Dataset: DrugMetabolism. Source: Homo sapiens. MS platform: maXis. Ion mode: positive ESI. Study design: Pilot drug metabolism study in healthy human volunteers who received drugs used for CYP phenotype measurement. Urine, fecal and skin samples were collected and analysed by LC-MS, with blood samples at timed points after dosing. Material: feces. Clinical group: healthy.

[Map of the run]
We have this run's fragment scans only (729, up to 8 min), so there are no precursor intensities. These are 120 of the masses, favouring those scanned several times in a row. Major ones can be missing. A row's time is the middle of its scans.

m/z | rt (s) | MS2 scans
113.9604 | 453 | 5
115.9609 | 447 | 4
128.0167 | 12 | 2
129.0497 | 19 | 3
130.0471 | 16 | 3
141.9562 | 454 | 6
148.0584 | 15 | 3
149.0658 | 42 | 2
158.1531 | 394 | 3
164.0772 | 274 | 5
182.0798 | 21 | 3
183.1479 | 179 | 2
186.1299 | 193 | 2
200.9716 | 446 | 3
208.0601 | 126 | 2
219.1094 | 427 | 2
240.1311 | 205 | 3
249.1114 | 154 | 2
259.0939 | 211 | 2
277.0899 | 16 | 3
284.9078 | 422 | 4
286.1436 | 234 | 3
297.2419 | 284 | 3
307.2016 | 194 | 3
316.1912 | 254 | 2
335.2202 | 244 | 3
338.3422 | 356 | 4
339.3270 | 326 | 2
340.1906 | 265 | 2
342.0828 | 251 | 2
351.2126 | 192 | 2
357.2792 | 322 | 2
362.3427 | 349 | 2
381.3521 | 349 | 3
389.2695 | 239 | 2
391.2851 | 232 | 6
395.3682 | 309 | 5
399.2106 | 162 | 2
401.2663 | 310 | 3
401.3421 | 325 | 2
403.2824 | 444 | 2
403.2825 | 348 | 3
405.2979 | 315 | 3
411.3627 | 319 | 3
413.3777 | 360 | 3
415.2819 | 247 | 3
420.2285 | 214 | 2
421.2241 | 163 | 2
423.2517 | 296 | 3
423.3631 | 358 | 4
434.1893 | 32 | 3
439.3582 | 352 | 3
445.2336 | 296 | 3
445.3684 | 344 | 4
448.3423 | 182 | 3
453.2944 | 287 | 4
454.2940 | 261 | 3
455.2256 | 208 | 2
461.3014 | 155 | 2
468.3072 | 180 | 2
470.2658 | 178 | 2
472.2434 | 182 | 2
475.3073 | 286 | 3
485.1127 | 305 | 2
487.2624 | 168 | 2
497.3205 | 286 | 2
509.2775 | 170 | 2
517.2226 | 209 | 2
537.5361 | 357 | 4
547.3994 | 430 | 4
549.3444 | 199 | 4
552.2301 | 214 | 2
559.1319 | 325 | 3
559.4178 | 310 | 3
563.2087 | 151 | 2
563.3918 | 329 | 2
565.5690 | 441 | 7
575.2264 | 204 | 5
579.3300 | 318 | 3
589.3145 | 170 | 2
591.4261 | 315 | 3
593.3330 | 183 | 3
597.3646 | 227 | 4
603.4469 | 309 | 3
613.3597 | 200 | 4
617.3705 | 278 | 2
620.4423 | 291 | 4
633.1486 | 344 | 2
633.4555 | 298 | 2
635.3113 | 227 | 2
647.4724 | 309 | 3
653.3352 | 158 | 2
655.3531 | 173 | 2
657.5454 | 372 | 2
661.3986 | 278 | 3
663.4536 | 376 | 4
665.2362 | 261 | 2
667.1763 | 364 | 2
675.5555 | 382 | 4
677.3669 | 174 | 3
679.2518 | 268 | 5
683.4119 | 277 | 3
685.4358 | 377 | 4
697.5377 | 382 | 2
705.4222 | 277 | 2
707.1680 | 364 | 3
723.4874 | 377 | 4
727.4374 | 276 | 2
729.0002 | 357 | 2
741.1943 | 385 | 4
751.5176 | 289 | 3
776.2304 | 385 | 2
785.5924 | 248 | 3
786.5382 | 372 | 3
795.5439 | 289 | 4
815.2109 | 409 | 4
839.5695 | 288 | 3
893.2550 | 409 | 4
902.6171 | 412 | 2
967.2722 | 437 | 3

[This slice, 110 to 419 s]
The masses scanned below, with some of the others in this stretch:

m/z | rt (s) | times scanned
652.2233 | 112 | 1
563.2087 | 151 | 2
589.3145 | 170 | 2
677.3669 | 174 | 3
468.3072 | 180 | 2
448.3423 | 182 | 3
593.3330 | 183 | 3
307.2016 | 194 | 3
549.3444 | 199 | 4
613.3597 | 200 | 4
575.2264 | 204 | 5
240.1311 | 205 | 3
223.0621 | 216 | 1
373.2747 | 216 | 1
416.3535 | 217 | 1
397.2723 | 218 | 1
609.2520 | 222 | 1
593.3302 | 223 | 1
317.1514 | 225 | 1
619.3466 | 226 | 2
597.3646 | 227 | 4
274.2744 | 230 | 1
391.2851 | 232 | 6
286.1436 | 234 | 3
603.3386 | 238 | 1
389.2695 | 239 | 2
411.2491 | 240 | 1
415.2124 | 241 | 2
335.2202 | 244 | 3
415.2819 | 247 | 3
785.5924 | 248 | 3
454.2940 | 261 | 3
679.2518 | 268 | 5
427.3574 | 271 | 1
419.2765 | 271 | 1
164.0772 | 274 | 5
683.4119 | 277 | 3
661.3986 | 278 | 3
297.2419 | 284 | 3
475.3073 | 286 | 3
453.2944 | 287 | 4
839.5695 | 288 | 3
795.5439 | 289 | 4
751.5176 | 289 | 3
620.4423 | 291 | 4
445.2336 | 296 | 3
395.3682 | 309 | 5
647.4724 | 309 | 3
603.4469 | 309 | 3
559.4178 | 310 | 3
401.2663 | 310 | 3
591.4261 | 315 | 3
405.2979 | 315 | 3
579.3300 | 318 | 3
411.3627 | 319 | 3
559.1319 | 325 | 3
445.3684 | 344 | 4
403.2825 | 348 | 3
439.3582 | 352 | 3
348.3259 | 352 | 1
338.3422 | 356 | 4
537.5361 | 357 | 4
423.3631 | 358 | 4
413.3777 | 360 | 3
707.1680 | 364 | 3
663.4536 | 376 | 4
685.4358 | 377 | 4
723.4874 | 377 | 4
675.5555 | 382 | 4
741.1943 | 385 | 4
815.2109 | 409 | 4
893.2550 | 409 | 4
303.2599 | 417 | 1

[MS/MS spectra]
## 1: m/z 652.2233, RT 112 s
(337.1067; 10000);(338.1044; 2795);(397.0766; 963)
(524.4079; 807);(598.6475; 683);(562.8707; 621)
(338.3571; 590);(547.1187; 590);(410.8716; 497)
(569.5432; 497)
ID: Tentative composition C36H36NaO10+. The selected precursor is its M+1 isotope peak. (p = 0.83)

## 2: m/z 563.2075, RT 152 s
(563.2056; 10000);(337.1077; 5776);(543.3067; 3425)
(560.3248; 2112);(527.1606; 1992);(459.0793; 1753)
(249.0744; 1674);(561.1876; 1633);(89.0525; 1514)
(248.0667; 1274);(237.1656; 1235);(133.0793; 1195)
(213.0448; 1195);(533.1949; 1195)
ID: Tentative composition C28H35O12+. A better scan would help confirm this.

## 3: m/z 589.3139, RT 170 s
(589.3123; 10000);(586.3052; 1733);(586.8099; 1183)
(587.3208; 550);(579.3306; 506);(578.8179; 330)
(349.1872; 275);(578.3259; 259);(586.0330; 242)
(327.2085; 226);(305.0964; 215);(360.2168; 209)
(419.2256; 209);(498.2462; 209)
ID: Precursor loses C3H9NO2 to 498.2462.

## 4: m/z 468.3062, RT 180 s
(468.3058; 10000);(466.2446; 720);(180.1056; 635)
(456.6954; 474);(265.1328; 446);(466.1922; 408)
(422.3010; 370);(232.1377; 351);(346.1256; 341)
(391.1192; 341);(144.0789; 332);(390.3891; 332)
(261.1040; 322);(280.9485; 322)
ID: Tentative composition C27H43NNaO4+. Another ion of the same compound would help confirm this.

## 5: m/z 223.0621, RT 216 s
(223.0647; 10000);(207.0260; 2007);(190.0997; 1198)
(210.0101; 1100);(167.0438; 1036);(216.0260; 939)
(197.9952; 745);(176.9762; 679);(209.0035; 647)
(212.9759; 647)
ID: Likely siloxane background ion. A better scan would help confirm this. (p = 0.93)

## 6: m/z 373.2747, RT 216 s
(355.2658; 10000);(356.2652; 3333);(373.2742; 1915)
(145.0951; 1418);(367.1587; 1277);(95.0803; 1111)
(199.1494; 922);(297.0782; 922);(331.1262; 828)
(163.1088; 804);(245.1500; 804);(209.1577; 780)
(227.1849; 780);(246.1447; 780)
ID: Tentative composition C24H37O3+.

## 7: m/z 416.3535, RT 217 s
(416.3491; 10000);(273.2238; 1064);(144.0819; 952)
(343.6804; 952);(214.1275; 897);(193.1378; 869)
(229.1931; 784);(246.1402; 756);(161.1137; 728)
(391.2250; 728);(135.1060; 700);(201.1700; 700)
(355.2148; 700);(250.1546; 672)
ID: Tentative composition C27H46NO2+.

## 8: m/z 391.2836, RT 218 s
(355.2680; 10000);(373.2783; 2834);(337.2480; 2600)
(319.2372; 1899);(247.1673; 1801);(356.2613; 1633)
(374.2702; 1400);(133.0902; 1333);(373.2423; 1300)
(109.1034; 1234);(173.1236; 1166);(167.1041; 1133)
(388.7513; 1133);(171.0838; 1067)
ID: The ion is C24H39O4+.

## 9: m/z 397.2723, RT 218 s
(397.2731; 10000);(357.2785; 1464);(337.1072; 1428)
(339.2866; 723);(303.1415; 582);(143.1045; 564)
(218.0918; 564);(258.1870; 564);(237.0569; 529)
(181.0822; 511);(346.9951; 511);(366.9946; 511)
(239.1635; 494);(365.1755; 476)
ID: Tentative composition C24H38NaO3+. Another ion of the same compound would help confirm this.

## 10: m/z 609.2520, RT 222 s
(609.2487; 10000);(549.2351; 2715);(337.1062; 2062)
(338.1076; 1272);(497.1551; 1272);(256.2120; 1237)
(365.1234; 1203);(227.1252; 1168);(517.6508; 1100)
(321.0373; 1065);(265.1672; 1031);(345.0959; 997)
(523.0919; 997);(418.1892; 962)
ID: Tentative composition C28H42NaO13+. A better scan would help confirm this.

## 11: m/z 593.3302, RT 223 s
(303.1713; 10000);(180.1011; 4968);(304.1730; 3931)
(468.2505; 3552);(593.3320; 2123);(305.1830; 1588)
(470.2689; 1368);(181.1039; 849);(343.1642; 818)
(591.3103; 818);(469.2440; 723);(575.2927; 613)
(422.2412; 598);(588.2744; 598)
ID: Ion C33H45N4O6+, likely [M+H]+ of C33H44N4O6; structure open. (p = 0.88).
Annotated peaks: 180.1011: C10H14NO2+; 422.2412: C25H32N3O3+ (loss of C8H13NO3); 470.2689: C31H36NO3+ (loss of C2H9N3O3); 593.3320: C33H45N4O6+ (precursor)
Ranked candidates for C33H44N4O6 [M+H]+: Urobilinogen, CCC1=C(C)C(Cc2[nH]c(Cc3[nH]c(CC4NC(=O)C(C)=C4CC)c(C)c3CCC(=O)O)c(CCC(=O)O)c2C)NC1=O 0.46; CCC1=C(C)C(Cc2[nH]c(Cc3[nH]c(CC4NC(=O)C(CC)=C4C)c(C)c3CCC(=O)O)c(CCC(=O)O)c2C)NC1=O 0.04; none of these 0.50

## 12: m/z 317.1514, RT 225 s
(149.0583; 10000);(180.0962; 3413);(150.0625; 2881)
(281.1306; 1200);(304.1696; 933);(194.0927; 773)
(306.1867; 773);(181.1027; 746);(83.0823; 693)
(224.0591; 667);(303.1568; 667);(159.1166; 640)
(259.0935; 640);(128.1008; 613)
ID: Ion C17H21N2O4+, likely [M+H]+ of C17H20N2O4; structure open. A better scan would help confirm this. (p = 0.76).
Annotated peaks: 149.0583: C9H9O2+ (loss of C8H12N2O2); 159.1166: C12H15+ (loss of C5H6N2O4); 259.0935: C15H15O4+ (loss of C2H6N2)

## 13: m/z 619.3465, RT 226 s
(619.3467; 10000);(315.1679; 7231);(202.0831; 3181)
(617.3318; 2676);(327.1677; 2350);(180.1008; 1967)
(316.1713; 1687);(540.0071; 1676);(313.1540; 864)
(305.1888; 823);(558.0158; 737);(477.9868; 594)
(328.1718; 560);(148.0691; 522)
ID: [M+Na]+ of C33H48N4O6; best candidate, uncertain: Stercobilinogen, CCC1C(=O)NC(Cc2[nH]c(Cc3[nH]c(CC4NC(=O)C(C)C4CC)c(C)c3CCC(=O)O)c(CCC(=O)O)c2C)C1C. (p = 0.69).
Annotated peaks: 180.1008: C10H14NO2+; 619.3467: C33H48N4NaO6+ (precursor)
Ranked candidates for C33H48N4O6 [M+Na]+: Stercobilinogen, CCC1C(=O)NC(Cc2[nH]c(Cc3[nH]c(CC4NC(=O)C(C)C4CC)c(C)c3CCC(=O)O)c(CCC(=O)O)c2C)C1C 0.69; none of these 0.31

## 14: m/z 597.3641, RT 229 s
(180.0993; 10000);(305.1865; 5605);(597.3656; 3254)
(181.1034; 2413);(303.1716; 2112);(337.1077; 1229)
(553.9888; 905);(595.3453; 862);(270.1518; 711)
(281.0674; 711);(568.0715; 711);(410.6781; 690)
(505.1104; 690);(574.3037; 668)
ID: Elutes with scan 13, and the two masses fit one molecule, C33H48N4O6, as [M+Na]+ there and [M+H]+ here. [M+H]+ of C33H48N4O6, probably Stercobilinogen, CCC1C(=O)NC(Cc2[nH]c(Cc3[nH]c(CC4NC(=O)C(C)C4CC)c(C)c3CCC(=O)O)c(CCC(=O)O)c2C)C1C. (p = 0.73).
Annotated peaks: 337.1077: C20H17O5+; 597.3656: C33H49N4O6+ (precursor)
Ranked candidates for C33H48N4O6 [M+H]+: Stercobilinogen, CCC1C(=O)NC(Cc2[nH]c(Cc3[nH]c(CC4NC(=O)C(C)C4CC)c(C)c3CCC(=O)O)c(CCC(=O)O)c2C)C1C 0.73; none of these 0.27

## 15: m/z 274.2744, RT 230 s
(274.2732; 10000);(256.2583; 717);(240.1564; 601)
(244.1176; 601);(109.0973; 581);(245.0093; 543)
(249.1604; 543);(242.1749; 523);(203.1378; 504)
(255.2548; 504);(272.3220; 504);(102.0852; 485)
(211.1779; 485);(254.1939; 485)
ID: Tentative composition C16H36NO2+. A better scan would help confirm this.

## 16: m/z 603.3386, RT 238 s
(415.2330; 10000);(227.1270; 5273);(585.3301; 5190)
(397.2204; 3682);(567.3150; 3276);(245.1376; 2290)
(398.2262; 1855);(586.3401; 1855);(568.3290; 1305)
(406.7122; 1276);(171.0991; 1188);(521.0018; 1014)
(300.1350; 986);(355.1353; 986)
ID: Tentative composition C30H51O12+.
Annotated peaks: 171.0991: C9H15O3+; 227.1270: C12H19O4+; 245.1376: C12H21O5+; 355.1353: C17H23O8+; 397.2204: C21H33O7+; 415.2330: C21H35O8+ (loss of C9H16O4); 567.3150: C30H47O10+ (loss of 2 H2O); 585.3301: C30H49O11+ (loss of H2O)

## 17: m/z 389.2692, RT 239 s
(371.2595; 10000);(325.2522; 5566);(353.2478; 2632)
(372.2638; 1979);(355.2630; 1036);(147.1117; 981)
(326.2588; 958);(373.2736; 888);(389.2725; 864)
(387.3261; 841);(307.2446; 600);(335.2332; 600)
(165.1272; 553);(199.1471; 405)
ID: The ion is C24H37O4+. A better scan would help confirm this. (p = 0.92).
Annotated peaks: 165.1272: C11H17O+; 199.1471: C15H19+ (loss of C9H18O4); 325.2522: C23H33O+ (loss of CH2O2 + H2O); 335.2332: C24H31O+ (loss of 3 H2O); 353.2478: C24H33O2+ (loss of 2 H2O); 371.2595: C24H35O3+ (loss of H2O)

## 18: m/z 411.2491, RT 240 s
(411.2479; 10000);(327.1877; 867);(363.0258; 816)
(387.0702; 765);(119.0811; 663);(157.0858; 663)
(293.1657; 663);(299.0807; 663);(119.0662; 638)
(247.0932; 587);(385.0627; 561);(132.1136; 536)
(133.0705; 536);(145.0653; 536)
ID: The ion is C24H36NaO4+. Another ion of the same compound would help confirm this.

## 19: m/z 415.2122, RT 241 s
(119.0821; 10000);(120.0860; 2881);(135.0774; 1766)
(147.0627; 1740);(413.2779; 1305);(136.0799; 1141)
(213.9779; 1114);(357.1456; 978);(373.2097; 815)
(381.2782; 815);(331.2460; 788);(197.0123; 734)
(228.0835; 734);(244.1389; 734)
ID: Tentative composition C24H31O6+. Some main peaks are unassigned, so the spectrum may be mixed.

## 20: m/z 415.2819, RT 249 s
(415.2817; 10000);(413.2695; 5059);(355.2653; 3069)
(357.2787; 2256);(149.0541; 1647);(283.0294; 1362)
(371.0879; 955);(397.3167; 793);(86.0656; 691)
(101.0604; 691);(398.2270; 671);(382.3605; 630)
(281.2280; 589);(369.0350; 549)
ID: Tentative composition C24H40NaO4+. A better scan would help confirm this.

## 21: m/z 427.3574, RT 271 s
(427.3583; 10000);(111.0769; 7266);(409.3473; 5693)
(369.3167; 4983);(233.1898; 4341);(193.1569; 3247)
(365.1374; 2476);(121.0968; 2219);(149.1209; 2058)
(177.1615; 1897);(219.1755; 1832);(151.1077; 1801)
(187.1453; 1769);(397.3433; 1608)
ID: Tentative composition C29H47O2+.

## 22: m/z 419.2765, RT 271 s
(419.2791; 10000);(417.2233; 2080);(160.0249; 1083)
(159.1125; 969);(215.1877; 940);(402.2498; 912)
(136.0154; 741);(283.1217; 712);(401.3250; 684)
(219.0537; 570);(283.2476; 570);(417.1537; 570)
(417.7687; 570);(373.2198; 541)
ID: Precursor loses NH3 to 402.2498.

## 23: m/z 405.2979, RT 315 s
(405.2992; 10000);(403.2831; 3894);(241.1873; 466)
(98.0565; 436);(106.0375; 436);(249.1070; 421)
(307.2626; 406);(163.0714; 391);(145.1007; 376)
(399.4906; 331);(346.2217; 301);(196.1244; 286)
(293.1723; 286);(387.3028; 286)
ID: The ion is C23H42NaO4+. Another ion of the same compound would help confirm this.

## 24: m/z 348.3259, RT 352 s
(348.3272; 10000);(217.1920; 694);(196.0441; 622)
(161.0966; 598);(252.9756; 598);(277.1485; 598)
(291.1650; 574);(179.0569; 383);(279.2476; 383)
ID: Tentative composition C23H42NO+.

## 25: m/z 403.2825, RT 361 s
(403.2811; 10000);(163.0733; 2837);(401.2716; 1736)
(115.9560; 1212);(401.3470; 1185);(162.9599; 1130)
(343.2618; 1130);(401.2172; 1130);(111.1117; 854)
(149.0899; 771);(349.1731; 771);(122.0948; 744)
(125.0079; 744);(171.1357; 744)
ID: Precursor loses C2H4O2 to 343.2618. Low-mass fragments fit 149.0899 C5H13N2O3+.

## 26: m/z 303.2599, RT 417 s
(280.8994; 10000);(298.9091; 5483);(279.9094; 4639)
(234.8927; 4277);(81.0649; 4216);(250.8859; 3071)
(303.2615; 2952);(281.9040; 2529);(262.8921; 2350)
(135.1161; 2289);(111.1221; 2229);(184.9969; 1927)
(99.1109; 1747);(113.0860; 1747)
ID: No confident match or formula.

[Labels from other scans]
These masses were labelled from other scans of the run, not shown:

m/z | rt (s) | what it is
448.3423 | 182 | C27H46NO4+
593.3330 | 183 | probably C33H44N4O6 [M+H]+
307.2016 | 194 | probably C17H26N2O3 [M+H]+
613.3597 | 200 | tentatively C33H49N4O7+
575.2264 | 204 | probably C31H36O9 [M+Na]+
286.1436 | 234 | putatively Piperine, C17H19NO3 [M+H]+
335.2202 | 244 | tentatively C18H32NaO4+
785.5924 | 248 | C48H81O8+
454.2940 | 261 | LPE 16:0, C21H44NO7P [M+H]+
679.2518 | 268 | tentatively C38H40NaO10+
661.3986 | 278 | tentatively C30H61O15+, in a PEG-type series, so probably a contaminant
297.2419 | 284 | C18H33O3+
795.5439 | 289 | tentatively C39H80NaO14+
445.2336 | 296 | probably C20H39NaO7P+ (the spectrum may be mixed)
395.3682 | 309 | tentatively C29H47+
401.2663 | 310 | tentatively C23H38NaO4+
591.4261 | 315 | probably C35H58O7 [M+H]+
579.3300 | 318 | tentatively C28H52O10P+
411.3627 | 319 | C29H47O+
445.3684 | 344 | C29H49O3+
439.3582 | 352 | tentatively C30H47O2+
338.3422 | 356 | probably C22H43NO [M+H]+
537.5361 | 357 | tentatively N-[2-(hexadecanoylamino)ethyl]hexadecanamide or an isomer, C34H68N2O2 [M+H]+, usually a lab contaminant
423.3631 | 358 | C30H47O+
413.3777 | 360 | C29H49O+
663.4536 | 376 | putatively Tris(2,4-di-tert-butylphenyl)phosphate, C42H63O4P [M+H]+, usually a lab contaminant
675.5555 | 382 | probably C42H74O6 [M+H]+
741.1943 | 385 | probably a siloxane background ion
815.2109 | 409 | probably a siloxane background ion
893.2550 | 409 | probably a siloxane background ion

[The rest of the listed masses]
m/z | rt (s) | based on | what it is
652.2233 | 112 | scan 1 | perhaps an isotope peak of C36H36NaO10+
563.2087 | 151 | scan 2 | tentatively C28H35O12+
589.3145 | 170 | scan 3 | no label
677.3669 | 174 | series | probably a PEG-type polymer or detergent, in a series with steps of C2H4O
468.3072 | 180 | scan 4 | tentatively C27H43NNaO4+
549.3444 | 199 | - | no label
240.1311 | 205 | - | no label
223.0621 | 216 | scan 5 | probably a siloxane background ion
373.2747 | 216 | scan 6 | tentatively C24H37O3+
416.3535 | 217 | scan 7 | tentatively C27H46NO2+
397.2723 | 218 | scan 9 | tentatively C24H38NaO3+
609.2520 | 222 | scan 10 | tentatively C28H42NaO13+
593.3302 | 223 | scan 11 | probably C33H44N4O6 [M+H]+
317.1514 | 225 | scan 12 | probably C17H20N2O4 [M+H]+
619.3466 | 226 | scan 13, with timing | probably [M+Na]+ of the molecule that gives 597.3646 (likely Stercobilinogen)
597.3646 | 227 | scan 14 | likely Stercobilinogen, C33H48N4O6 [M+H]+
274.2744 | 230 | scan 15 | tentatively C16H36NO2+
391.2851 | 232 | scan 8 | probably C24H39O4+
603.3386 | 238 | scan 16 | tentatively C30H51O12+
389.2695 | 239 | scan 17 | probably C24H37O4+
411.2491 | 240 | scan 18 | probably C24H36NaO4+
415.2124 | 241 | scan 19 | tentatively C24H31O6+ (the spectrum may be mixed)
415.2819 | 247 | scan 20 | tentatively C24H40NaO4+
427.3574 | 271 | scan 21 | tentatively C29H47O2+
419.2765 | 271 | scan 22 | no label
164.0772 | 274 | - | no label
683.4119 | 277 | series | probably a PEG-type polymer or detergent, in a series with steps of C2H4O
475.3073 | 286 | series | probably a PEG-type polymer or detergent, in a series with steps of C2H4O
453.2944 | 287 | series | probably a PEG-type polymer or detergent, in a series with steps of C2H4O
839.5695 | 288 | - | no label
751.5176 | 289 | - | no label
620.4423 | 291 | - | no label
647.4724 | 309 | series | probably a PEG-type polymer or detergent, in a series with steps of C2H4O
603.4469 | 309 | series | probably a PEG-type polymer or detergent, in a series with steps of C2H4O
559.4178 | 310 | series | probably a PEG-type polymer or detergent, in a series with steps of C2H4O
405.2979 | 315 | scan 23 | probably C23H42NaO4+
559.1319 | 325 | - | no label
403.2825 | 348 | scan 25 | no label
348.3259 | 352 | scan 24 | tentatively C23H42NO+
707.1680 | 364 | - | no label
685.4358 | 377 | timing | probably [M+Na]+ of the molecule that gives 663.4536 (putatively Tris(2,4-di-tert-butylphenyl)phosphate), usually a lab contaminant
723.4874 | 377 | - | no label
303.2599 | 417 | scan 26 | no label

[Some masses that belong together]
- At 227 s, 2 masses probably come from one molecule, likely Stercobilinogen (C33H48N4O6): 597.3646 [M+H]+ and 619.3466 [M+Na]+.
- At 376 s, 2 masses probably come from one molecule, putatively Tris(2,4-di-tert-butylphenyl)phosphate (C42H63O4P), usually a lab contaminant: 663.4536 [M+H]+ and 685.4358 [M+Na]+.